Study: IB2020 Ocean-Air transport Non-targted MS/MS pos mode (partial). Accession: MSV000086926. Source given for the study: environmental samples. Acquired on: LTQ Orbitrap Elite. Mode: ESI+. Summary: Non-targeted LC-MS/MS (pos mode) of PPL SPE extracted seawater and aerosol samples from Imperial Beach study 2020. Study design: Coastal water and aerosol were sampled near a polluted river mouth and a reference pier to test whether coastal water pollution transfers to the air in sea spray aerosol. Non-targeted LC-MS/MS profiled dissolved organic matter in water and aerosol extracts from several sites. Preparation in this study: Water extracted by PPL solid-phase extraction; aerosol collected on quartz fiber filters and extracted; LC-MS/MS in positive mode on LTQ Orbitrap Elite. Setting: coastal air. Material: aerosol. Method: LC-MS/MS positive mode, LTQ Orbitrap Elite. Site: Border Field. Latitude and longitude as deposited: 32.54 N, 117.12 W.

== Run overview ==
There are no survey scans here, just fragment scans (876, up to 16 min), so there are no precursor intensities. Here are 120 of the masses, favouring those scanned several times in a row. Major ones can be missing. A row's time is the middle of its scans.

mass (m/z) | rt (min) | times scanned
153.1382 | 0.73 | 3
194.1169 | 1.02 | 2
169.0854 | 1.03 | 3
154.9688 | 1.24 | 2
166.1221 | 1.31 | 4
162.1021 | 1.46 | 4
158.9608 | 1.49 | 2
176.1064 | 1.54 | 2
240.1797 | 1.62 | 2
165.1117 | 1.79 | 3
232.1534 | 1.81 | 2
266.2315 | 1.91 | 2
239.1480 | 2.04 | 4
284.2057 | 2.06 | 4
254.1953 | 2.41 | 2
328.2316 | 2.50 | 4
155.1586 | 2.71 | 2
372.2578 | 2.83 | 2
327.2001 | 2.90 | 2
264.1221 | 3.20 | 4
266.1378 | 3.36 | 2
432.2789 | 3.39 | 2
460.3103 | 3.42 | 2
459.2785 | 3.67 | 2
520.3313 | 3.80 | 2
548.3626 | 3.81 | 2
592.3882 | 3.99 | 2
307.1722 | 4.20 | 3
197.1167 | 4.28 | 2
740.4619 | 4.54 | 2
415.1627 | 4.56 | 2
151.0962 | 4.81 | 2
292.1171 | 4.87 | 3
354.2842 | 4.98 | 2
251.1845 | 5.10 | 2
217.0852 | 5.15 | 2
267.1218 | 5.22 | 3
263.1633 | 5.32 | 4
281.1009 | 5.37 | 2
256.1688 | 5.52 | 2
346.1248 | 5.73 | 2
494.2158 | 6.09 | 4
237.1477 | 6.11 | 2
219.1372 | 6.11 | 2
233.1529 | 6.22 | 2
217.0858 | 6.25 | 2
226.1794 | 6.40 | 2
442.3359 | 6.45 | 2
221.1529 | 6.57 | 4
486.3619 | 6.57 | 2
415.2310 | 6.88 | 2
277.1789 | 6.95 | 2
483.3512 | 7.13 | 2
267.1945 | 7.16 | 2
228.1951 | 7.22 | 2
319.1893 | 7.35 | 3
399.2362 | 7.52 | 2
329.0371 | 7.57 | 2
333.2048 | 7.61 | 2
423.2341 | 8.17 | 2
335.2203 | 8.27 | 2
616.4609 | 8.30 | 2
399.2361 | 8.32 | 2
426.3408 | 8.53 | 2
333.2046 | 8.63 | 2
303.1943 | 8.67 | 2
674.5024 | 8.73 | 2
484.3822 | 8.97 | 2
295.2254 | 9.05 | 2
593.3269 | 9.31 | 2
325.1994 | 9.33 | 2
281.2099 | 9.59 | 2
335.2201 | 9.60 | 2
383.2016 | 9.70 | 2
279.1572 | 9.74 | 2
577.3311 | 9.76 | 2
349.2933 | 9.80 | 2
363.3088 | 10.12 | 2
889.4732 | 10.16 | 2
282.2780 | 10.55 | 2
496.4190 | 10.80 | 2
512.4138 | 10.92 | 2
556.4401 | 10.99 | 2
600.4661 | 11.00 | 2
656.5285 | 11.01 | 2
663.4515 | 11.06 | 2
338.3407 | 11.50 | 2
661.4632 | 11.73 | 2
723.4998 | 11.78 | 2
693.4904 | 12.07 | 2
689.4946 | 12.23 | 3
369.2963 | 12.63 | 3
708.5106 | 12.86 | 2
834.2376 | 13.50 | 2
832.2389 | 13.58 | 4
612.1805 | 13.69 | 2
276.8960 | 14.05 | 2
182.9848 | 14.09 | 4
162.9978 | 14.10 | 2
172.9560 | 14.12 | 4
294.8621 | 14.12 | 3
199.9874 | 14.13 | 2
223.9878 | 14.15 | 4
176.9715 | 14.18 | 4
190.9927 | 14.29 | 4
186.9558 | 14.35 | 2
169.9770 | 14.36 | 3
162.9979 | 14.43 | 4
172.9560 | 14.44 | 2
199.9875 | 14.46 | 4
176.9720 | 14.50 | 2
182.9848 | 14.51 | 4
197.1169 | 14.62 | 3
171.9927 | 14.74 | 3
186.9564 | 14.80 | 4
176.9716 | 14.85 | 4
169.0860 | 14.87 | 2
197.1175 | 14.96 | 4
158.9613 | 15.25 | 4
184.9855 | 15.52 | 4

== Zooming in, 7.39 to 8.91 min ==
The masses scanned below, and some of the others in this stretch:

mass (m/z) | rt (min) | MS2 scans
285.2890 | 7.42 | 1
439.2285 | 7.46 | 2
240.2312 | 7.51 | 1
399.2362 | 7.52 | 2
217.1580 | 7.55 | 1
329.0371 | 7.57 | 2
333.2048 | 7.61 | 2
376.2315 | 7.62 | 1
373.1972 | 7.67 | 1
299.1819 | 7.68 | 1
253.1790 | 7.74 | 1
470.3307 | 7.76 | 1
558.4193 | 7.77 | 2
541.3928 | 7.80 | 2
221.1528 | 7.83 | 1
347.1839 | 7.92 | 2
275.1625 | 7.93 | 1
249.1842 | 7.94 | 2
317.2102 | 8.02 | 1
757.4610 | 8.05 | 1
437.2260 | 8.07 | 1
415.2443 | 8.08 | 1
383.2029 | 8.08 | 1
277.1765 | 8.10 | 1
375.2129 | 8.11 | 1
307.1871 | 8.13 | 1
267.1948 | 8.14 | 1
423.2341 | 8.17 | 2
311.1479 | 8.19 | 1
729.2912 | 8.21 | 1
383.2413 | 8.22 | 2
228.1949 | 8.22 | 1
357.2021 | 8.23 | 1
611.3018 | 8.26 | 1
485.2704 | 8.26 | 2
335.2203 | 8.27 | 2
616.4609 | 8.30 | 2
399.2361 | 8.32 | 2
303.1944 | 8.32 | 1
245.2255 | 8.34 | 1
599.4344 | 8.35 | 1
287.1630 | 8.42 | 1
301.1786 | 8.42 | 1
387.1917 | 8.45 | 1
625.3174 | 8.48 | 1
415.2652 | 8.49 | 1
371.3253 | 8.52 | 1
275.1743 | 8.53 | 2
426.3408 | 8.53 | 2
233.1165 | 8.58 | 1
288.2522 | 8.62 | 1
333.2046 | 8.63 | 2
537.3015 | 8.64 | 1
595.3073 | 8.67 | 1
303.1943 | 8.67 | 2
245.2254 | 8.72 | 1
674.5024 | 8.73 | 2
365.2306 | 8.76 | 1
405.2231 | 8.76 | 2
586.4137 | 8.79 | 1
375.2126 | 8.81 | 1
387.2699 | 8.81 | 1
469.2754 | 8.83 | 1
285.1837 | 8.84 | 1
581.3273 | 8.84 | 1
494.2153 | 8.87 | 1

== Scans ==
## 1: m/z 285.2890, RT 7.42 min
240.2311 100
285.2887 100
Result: Likely formula C17H36N2O ([M+H]+, ion C17H37N2O+). A better scan would help confirm this.
Possible structures for C17H36N2O [M+H]+ (probability): N-[3-(Dimethylamino)propyl]dodecanamide, CCCCCCCCCCCC(=O)NCCCN(C)C, p=46%; N-[2-(dimethylamino)ethyl]tridecanamide, CCCCCCCCCCCCC(=O)NCCN(C)C, p=9%; something else, p=45%
Annotated peaks: m/z 240.2311 C15H30NO+ (loss of C2H7N); m/z 285.2887 precursor

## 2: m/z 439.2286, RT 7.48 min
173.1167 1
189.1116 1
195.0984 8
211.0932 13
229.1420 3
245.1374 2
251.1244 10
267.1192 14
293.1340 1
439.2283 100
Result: Ion formula probably C21H36NaO8+.
Annotated peaks: m/z 173.1167 C9H17O3+; m/z 189.1116 C9H17O4+; m/z 195.0984 C9H16NaO3+; m/z 211.0932 C9H16NaO4+; m/z 229.1420 C12H21O4+; m/z 245.1374 C12H21O5+ (loss of C9H15NaO3); m/z 251.1244 C12H20NaO4+ (loss of C9H16O4); m/z 267.1192 C12H20NaO5+ (loss of C9H16O3); m/z 293.1340 C14H22NaO5+ (loss of C7H14O3); m/z 439.2283 precursor

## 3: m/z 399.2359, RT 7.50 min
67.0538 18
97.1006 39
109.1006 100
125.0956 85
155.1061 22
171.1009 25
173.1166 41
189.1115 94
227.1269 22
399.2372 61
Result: Likely formula C21H34O7 ([M+H]+, ion C21H35O7+).
Annotated peaks: m/z 67.0538 C5H7+; m/z 97.1006 C7H13+; m/z 109.1006 C8H13+; m/z 125.0956 C8H13O+; m/z 155.1061 C9H15O2+; m/z 171.1009 C9H15O3+; m/z 173.1166 C9H17O3+; m/z 189.1115 C9H17O4+; m/z 227.1269 C12H19O4+ (loss of C9H16O3); m/z 399.2372 precursor

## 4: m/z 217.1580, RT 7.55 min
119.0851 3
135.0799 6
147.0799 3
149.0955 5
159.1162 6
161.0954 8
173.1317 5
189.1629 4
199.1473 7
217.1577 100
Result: Composition C15H21O+; not identified further.
Annotated peaks: m/z 119.0851 C9H11+ (loss of C6H10O); m/z 135.0799 C9H11O+ (loss of C6H10); m/z 147.0799 C10H11O+ (loss of C5H10); m/z 149.0955 C10H13O+ (loss of C5H8); m/z 159.1162 C12H15+ (loss of C3H6O); m/z 161.0954 C11H13O+ (loss of C4H8); m/z 173.1317 C13H17+ (loss of C2H4O); m/z 189.1629 C14H21+ (loss of CO); m/z 199.1473 C15H19+ (loss of H2O); m/z 217.1577 precursor

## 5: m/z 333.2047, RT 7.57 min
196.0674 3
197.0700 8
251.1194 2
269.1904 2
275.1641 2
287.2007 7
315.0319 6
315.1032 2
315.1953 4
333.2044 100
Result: Composition C20H29O4+; not identified further.

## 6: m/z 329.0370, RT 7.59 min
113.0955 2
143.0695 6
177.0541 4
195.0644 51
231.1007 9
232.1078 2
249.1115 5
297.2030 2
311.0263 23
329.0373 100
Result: Likely formula C14H17BrO4 ([M+H]+, ion C14H18BrO4+).
Possible structures for C14H17BrO4 [M+H]+ (probability): COc1cc2c(cc1C(C)=O)C(O)C(Br)C(C)(C)O2, p=43%; something else, p=57%
Annotated peaks: m/z 143.0695 C7H11O3+ (loss of C7H7BrO); m/z 177.0541 C10H9O3+ (loss of C4H9BrO); m/z 195.0644 C10H11O4+ (loss of C4H7Br); m/z 231.1007 C14H15O3+; m/z 249.1115 C14H17O4+ (loss of HBr); m/z 311.0263 C14H16BrO3+ (loss of H2O); m/z 329.0373 precursor

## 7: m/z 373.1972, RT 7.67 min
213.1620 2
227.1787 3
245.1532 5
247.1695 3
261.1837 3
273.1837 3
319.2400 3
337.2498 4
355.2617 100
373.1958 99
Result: Composition C20H30NaO5+; not identified further. A better scan would help confirm this.

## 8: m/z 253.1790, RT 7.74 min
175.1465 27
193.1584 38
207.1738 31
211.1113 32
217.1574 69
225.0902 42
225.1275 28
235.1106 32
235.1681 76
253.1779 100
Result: Composition C15H25O3+; not identified further.
Annotated peaks: m/z 175.1465 C13H19+ (loss of C2H6O3); m/z 193.1584 C13H21O+ (loss of C2H4O2); m/z 207.1738 C14H23O+ (loss of CH2O2); m/z 217.1574 C15H21O+ (loss of 2 H2O); m/z 235.1681 C15H23O2+ (loss of H2O); m/z 253.1779 precursor

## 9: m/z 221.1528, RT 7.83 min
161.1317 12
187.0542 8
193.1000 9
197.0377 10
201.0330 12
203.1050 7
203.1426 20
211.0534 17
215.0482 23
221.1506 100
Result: Likely formula C14H20O2 ([M+H]+, ion C14H21O2+).

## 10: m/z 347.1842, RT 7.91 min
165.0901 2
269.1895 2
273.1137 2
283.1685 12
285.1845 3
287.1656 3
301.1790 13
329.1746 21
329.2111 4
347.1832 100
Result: Likely formula C20H26O5 ([M+H]+, ion C20H27O5+).

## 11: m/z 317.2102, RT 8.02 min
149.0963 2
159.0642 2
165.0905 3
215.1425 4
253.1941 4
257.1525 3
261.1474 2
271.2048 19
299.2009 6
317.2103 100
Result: Composition C20H29O3+; not identified further.
Annotated peaks: m/z 149.0963 C10H13O+ (loss of C10H16O2); m/z 165.0905 C10H13O2+ (loss of C10H16O); m/z 215.1425 C15H19O+ (loss of C5H10O2); m/z 253.1941 C19H25+ (loss of CH2O2 + H2O); m/z 257.1525 C17H21O2+ (loss of C3H8O); m/z 261.1474 C16H21O3+ (loss of C4H8); m/z 271.2048 C19H27O+ (loss of CH2O2); m/z 317.2103 precursor

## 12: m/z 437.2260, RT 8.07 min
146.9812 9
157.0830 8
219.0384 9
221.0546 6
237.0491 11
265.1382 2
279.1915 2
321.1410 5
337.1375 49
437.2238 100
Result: Likely formula C18H39O8P ([M+Na]+, ion C18H39NaO8P+). Likely class: Organic phosphoric acids and derivatives.
Possible structures for C18H39O8P [M+Na]+ (probability): bis(2-butoxyethyl) 2-(4-hydroxybutoxy)ethyl phosphate, CCCCOCCOP(=O)(OCCOCCCC)OCCOCCCCO, p=36%; bis(2-butoxyethyl) 2-(3-hydroxybutoxy)ethyl phosphate, CCCCOCCOP(=O)(OCCOCCCC)OCCOCCC(C)O, p=25%; bis(2-butoxyethyl) 2-(2-hydroxybutoxy)ethyl phosphate, CCCCOCCOP(=O)(OCCOCCCC)OCCOCC(O)CC (in silico), p=4%; something else, p=35%
Annotated peaks: m/z 146.9812 C2H5NaO4P+; m/z 157.0830 C6H14NaO3+; m/z 219.0384 C6H13NaO5P+; m/z 221.0546 C6H15NaO5P+; m/z 237.0491 C6H15NaO6P+; m/z 337.1375 C12H27NaO7P+ (loss of C6H12O); m/z 437.2238 precursor

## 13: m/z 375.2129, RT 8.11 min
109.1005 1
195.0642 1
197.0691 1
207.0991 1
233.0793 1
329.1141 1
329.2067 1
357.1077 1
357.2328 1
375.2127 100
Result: Ion formula probably C20H32NaO5+. Another ion of the same compound would help confirm this.

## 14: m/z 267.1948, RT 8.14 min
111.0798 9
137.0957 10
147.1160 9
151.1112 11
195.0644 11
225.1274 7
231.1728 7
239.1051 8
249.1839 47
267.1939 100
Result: Composition C16H27O3+; not identified further.
Possible structures for C16H26O3 [M+H]+ (probability): 5-Pentyl-2-furanheptanoic acid, CCCCCc1ccc(CCCCCCC(=O)O)o1, p=10%; 3,4-Dimethyl-5-propyl-2-furanheptanoic acid, CCCc1oc(CCCCCCC(=O)O)c(C)c1C, p=3%; something else, p=87%
Annotated peaks: m/z 111.0798 C7H11O+ (loss of C9H16O2); m/z 137.0957 C9H13O+ (loss of C7H14O2); m/z 147.1160 C11H15+ (loss of C5H12O3); m/z 151.1112 C10H15O+ (loss of C6H12O2); m/z 231.1728 C16H23O+ (loss of 2 H2O); m/z 249.1839 C16H25O2+ (loss of H2O); m/z 267.1939 precursor

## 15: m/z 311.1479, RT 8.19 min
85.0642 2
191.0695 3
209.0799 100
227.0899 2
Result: Likely formula C16H22O6 ([M+H]+, ion C16H23O6+).
Annotated peaks: m/z 209.0799 C11H13O4+ (loss of C5H10O2)

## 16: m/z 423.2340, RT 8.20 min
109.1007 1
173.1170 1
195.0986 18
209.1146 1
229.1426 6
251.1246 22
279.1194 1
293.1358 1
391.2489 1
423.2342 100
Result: Ion formula probably C21H36NaO7+.
Annotated peaks: m/z 173.1170 C9H17O3+; m/z 195.0986 C9H16NaO3+; m/z 229.1426 C12H21O4+ (loss of C9H15NaO3); m/z 251.1246 C12H20NaO4+ (loss of C9H16O3); m/z 423.2342 precursor

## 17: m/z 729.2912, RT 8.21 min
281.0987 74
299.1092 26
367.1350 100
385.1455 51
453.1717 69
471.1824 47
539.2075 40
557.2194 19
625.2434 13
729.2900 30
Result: Likely formula C32H50O17 ([M+Na]+, ion C32H50NaO17+).
Possible structures for C32H50O17 [M+Na]+ (probability): CC(O)CC(=O)OC(C)CC(=O)OC(C)CC(=O)OC(C)CC(=O)OC(C)CC(=O)OC(C)CC(=O)OC(C)CC(=O)OC(C)CC(=O)O (in silico), p=23%; something else, p=77%
Annotated peaks: m/z 281.0987 C12H18NaO6+; m/z 299.1092 C12H20NaO7+; m/z 367.1350 C16H24NaO8+; m/z 385.1455 C16H26NaO9+; m/z 453.1717 C20H30NaO10+; m/z 471.1824 C20H32NaO11+; m/z 539.2075 C24H36NaO12+ (loss of C8H14O5); m/z 625.2434 C28H42NaO14+ (loss of C4H8O3); m/z 729.2900 precursor

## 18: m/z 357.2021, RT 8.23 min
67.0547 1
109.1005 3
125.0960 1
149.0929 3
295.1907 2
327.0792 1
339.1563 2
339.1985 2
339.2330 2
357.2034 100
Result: Ion formula probably C20H30NaO4+.

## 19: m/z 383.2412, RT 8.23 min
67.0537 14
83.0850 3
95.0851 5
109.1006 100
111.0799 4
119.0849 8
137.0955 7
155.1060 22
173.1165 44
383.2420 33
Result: Ion formula probably C21H35O6+. Another ion of the same compound would help confirm this.
Annotated peaks: m/z 67.0537 C5H7+; m/z 95.0851 C7H11+; m/z 109.1006 C8H13+; m/z 111.0799 C7H11O+; m/z 119.0849 C9H11+; m/z 137.0955 C9H13O+; m/z 155.1060 C9H15O2+; m/z 173.1165 C9H17O3+; m/z 383.2420 precursor

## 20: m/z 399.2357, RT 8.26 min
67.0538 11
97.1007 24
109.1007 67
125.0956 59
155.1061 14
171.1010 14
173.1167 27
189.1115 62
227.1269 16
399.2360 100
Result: Likely formula C21H34O7 ([M+H]+, ion C21H35O7+).
Annotated peaks: m/z 67.0538 C5H7+; m/z 97.1007 C7H13+; m/z 109.1007 C8H13+; m/z 125.0956 C8H13O+; m/z 155.1061 C9H15O2+; m/z 171.1010 C9H15O3+; m/z 173.1167 C9H17O3+; m/z 189.1115 C9H17O4+; m/z 227.1269 C12H19O4+ (loss of C9H16O3); m/z 399.2360 precursor

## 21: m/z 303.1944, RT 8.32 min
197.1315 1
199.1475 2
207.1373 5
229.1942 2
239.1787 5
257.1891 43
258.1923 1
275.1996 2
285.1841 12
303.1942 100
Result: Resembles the [M+H]+ spectrum of Terrecyclic Acid (C=C1C(=O)CC2C3CCC(C(=O)O)C12CC3(C)C, m/z 249.1485); the precursor differs by +C4H6. Formula C19H26O3, [M+H]+. The link is tentative.
Annotated peaks: m/z 197.1315 C15H17+ (loss of C4H10O3); m/z 199.1475 C15H19+ (loss of C4H8O3); m/z 207.1373 C13H19O2+ (loss of C6H8O); m/z 229.1942 C17H25+ (loss of C2H2O3); m/z 239.1787 C18H23+ (loss of CH2O2 + H2O); m/z 257.1891 C18H25O+ (loss of CH2O2); m/z 275.1996 C18H27O2+ (loss of CO); m/z 285.1841 C19H25O2+ (loss of H2O); m/z 303.1942 precursor

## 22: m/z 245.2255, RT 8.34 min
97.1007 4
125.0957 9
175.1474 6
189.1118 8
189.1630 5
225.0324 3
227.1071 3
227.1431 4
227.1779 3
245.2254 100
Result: Composition C18H29+; not identified further.

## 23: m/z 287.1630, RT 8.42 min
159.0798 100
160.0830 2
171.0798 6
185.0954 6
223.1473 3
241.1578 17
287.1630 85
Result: Composition C18H23O3+; not identified further.
Annotated peaks: m/z 159.0798 C11H11O+ (loss of C7H12O2); m/z 171.0798 C12H11O+ (loss of C6H12O2); m/z 185.0954 C13H13O+ (loss of C5H10O2); m/z 241.1578 C17H21O+ (loss of CH2O2); m/z 287.1630 precursor

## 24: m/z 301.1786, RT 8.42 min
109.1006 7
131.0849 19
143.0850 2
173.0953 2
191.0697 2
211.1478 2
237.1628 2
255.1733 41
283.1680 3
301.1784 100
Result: Composition C19H25O3+; not identified further.
Annotated peaks: m/z 109.1006 C8H13+ (loss of C11H12O3); m/z 131.0849 C10H11+ (loss of C9H14O3); m/z 143.0850 C11H11+ (loss of C8H14O3); m/z 173.0953 C12H13O+ (loss of C7H12O2); m/z 191.0697 C11H11O3+ (loss of C8H14); m/z 211.1478 C16H19+ (loss of C3H6O3); m/z 237.1628 C18H21+ (loss of CH2O2 + H2O); m/z 255.1733 C18H23O+ (loss of CH2O2); m/z 283.1680 C19H23O2+ (loss of H2O); m/z 301.1784 precursor

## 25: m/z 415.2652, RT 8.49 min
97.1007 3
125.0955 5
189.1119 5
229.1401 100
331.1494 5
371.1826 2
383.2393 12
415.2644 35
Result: Precursor loses CH4O to 383.2393. Low-mass fragments fit 125.0955 C8H13O+. No confident formula. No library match.

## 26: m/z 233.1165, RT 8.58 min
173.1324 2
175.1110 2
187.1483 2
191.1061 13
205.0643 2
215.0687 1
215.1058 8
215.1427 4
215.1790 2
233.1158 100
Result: Composition C14H17O3+; not identified further.
Annotated peaks: m/z 175.1110 C12H15O+ (loss of C2H2O2); m/z 191.1061 C12H15O2+ (loss of C2H2O); m/z 215.1058 C14H15O2+ (loss of H2O); m/z 233.1158 precursor

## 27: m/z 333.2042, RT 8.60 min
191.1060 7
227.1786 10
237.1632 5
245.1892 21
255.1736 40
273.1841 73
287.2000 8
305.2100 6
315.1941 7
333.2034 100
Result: Composition C20H29O4+; not identified further.
Annotated peaks: m/z 191.1060 C12H15O2+ (loss of C8H14O2); m/z 227.1786 C17H23+ (loss of C3H6O4); m/z 237.1632 C18H21+; m/z 245.1892 C17H25O+ (loss of C3H4O3); m/z 255.1736 C18H23O+ (loss of C2H6O3); m/z 273.1841 C18H25O2+ (loss of C2H4O2); m/z 287.2000 C19H27O2+ (loss of CH2O2); m/z 305.2100 C19H29O3+ (loss of CO); m/z 315.1941 C20H27O3+ (loss of H2O); m/z 333.2034 precursor

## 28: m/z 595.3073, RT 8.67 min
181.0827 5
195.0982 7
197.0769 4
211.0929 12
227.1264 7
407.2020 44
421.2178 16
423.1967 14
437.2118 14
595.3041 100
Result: Ion formula probably C29H48NaO11+.
Annotated peaks: m/z 181.0827 C8H14NaO3+; m/z 195.0982 C9H16NaO3+; m/z 197.0769 C8H14NaO4+; m/z 211.0929 C9H16NaO4+; m/z 227.1264 C12H19O4+; m/z 407.2020 C20H32NaO7+ (loss of C9H16O4); m/z 421.2178 C21H34NaO7+ (loss of C8H14O4); m/z 423.1967 C20H32NaO8+ (loss of C9H16O3); m/z 437.2118 C21H34NaO8+ (loss of C8H14O3); m/z 595.3041 precursor

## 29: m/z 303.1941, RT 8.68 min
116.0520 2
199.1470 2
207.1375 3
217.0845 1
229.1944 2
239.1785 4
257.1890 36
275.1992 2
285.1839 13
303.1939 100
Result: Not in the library, but it fragments like Terrecyclic Acid (C=C1C(=O)CC2C3CCC(C(=O)O)C12CC3(C)C) offset by +54.0470 = +C4H6. That gives C19H26O3 ([M+H]+). Treat the relationship as a lead only.
Annotated peaks: m/z 199.1470 C15H19+ (loss of C4H8O3); m/z 207.1375 C13H19O2+ (loss of C6H8O); m/z 229.1944 C17H25+ (loss of C2H2O3); m/z 239.1785 C18H23+ (loss of CH2O2 + H2O); m/z 257.1890 C18H25O+ (loss of CH2O2); m/z 275.1992 C18H27O2+ (loss of CO); m/z 285.1839 C19H25O2+ (loss of H2O); m/z 303.1939 precursor

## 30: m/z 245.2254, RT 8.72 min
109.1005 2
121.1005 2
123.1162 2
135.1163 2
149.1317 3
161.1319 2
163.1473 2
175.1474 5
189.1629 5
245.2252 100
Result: Composition C18H29+; not identified further.
Annotated peaks: m/z 109.1005 C8H13+ (loss of C10H16); m/z 121.1005 C9H13+ (loss of C9H16); m/z 123.1162 C9H15+ (loss of C9H14); m/z 135.1163 C10H15+ (loss of C8H14); m/z 149.1317 C11H17+ (loss of C7H12); m/z 161.1319 C12H17+ (loss of C6H12); m/z 163.1473 C12H19+ (loss of C6H10); m/z 175.1474 C13H19+ (loss of C5H10); m/z 189.1629 C14H21+ (loss of C4H8); m/z 245.2252 precursor

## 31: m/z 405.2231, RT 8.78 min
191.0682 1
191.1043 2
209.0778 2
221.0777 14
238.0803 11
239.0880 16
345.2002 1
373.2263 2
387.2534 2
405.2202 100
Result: No confident formula. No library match.

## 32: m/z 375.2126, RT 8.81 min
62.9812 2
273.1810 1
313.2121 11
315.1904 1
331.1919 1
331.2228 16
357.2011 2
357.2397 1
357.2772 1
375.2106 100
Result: Likely formula C20H32O5 ([M+Na]+, ion C20H32NaO5+).
Possible structures for C20H32O5 [M+Na]+ (probability): Neorustmicin D, CCC1OC(=O)C(C)C(O)C(=O)CC(C)=CC(C)C(O)C(C)=CC1C, p=15%; Narbonolide, CCC1OC(=O)C(C)C(=O)C(C)C(O)C(C)CC(C)C(=O)C=CC1C, p=8%; Neorustmicin C, CCC1OC(=O)C(C)C(O)C(C)=CC(=O)CC(C)C(O)C(C)=CC1C, p=7%; something else, p=70%
Annotated peaks: m/z 273.1810 C16H26NaO2+ (loss of C4H6O3); m/z 313.2121 C19H30NaO2+ (loss of CH2O3); m/z 331.2228 C19H32NaO3+ (loss of CO2); m/z 357.2011 C20H30NaO4+ (loss of H2O); m/z 375.2106 precursor

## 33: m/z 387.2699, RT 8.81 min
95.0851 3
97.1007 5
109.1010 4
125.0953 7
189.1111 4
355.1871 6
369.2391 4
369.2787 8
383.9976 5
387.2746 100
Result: Low-mass fragments fit 125.0953 C8H13O+, 109.1010 C8H13+, 97.1007 C7H13+, 95.0851 C7H11+. No confident formula. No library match.

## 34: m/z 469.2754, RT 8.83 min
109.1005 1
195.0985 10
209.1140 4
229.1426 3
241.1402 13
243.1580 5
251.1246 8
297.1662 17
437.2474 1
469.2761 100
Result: Ion formula probably C23H42NaO8+.
Annotated peaks: m/z 109.1005 C8H13+; m/z 195.0985 C9H16NaO3+; m/z 209.1140 C10H18NaO3+; m/z 229.1426 C12H21O4+; m/z 241.1402 C11H22NaO4+; m/z 243.1580 C13H23O4+; m/z 251.1246 C12H20NaO4+; m/z 297.1662 C14H26NaO5+ (loss of C9H16O3); m/z 469.2761 precursor

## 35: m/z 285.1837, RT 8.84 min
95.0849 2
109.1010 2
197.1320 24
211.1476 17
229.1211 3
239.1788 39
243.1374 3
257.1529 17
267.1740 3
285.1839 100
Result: Composition C19H25O2+; not identified further.
Annotated peaks: m/z 95.0849 C7H11+ (loss of C12H14O2); m/z 109.1010 C8H13+ (loss of C11H12O2); m/z 197.1320 C15H17+ (loss of C4H8O2); m/z 211.1476 C16H19+ (loss of C3H6O2); m/z 229.1211 C15H17O2+ (loss of C4H8); m/z 239.1788 C18H23+ (loss of CH2O2); m/z 243.1374 C16H19O2+ (loss of C3H6); m/z 257.1529 C17H21O2+ (loss of C2H4); m/z 267.1740 C19H23O+ (loss of H2O); m/z 285.1839 precursor

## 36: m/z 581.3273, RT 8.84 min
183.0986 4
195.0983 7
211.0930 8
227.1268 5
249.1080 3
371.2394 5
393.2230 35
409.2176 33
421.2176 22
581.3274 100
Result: Likely formula C29H50O10 ([M+Na]+, ion C29H50NaO10+).
Annotated peaks: m/z 183.0986 C8H16NaO3+; m/z 195.0983 C9H16NaO3+; m/z 211.0930 C9H16NaO4+; m/z 227.1268 C12H19O4+; m/z 249.1080 C12H18NaO4+; m/z 371.2394 C18H36NaO6+; m/z 393.2230 C20H34NaO6+ (loss of C9H16O4); m/z 409.2176 C20H34NaO7+ (loss of C9H16O3); m/z 421.2176 C21H34NaO7+ (loss of C8H16O3); m/z 581.3274 precursor

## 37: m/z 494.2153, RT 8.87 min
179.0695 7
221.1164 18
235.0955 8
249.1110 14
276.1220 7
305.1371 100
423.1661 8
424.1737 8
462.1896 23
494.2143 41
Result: Ion formula probably C28H32NO7+.
Annotated peaks: m/z 179.0695 C10H11O3+; m/z 221.1164 C13H17O3+; m/z 235.0955 C13H15O4+; m/z 249.1110 C14H17O4+; m/z 276.1220 C15H18NO4+; m/z 305.1371 C17H21O5+ (loss of C11H11NO2); m/z 424.1737 C24H26NO6+ (loss of C4H6O); m/z 462.1896 C27H28NO6+ (loss of CH4O); m/z 494.2143 precursor

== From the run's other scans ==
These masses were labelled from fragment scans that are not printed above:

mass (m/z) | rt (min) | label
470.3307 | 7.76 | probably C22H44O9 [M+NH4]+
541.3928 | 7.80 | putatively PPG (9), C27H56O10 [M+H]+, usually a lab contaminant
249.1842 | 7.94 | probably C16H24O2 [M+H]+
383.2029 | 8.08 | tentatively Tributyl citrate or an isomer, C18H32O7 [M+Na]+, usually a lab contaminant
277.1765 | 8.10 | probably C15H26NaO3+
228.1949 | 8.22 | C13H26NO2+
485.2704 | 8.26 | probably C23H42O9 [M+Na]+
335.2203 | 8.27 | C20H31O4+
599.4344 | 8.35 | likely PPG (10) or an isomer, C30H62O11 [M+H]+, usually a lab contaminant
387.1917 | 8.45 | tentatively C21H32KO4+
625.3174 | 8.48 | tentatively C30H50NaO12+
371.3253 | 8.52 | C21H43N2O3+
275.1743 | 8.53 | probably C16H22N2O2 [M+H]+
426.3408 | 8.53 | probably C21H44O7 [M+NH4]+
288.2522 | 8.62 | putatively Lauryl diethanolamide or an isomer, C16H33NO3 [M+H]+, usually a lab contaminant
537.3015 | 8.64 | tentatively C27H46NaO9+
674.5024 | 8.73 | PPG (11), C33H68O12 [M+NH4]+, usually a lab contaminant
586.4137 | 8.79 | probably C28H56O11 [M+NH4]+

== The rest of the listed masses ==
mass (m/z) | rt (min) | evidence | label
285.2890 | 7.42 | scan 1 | probably C17H36N2O [M+H]+
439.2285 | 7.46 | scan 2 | tentatively C21H36NaO8+
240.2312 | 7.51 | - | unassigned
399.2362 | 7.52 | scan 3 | probably C21H34O7 [M+H]+
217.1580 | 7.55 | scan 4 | C15H21O+
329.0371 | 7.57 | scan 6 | probably C14H17BrO4 [M+H]+
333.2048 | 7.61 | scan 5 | probably C20H29O4+
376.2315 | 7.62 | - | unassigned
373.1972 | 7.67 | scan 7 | probably C20H30NaO5+
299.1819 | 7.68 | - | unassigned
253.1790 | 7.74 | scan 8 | C15H25O3+
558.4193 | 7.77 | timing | probably [M+NH4]+ of the molecule that gives 541.3928 (putatively PPG (9)), usually a lab contaminant
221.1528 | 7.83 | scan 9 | probably C14H20O2 [M+H]+
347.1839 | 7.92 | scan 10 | probably C20H26O5 [M+H]+
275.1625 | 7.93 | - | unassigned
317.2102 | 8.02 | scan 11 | C20H29O3+
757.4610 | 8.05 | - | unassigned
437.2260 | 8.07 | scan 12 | probably C18H39O8P [M+Na]+
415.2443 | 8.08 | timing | probably [M+H]+ of the molecule that gives 437.2260 (C18H39O8P)
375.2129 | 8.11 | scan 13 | tentatively C20H32NaO5+
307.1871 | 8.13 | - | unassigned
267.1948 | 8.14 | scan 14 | C16H27O3+
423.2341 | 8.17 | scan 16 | tentatively C21H36NaO7+
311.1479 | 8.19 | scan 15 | probably C16H22O6 [M+H]+
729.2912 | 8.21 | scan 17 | probably C32H50O17 [M+Na]+
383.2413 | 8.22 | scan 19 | tentatively C21H35O6+
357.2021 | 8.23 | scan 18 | tentatively C20H30NaO4+
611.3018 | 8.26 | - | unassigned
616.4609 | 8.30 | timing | probably [M+NH4]+ of the molecule that gives 599.4344 (likely PPG (10) or an isomer), usually a lab contaminant
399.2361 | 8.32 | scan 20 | probably C21H34O7 [M+H]+
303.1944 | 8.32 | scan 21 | probably C19H26O3 [M+H]+
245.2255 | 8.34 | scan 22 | probably C18H29+
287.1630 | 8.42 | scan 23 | C18H23O3+
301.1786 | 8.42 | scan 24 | C19H25O3+
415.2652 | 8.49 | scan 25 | unassigned
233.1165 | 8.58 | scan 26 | C14H17O3+
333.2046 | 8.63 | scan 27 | C20H29O4+
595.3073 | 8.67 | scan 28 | tentatively C29H48NaO11+
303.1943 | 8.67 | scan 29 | probably C19H26O3 [M+H]+
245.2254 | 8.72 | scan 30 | C18H29+
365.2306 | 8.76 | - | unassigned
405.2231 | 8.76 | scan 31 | unassigned
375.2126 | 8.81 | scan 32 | probably C20H32O5 [M+Na]+
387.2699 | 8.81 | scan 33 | unassigned
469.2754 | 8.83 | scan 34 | tentatively C23H42NaO8+
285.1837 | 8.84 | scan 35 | C19H25O2+
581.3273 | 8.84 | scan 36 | probably C29H50O10 [M+Na]+
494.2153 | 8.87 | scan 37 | tentatively C28H32NO7+

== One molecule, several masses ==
- At 7.80 min, 2 masses probably come from one molecule, putatively PPG (9) (C27H56O10), usually a lab contaminant: 541.3928 [M+H]+ and 558.4193 [M+NH4]+.
- At 8.07 min, 2 masses probably come from one molecule, C18H39O8P: 437.2260 [M+Na]+ and 415.2443 [M+H]+.
- At 8.35 min, 2 masses probably come from one molecule, likely PPG (10) or an isomer (C30H62O11), usually a lab contaminant: 599.4344 [M+H]+ and 616.4609 [M+NH4]+.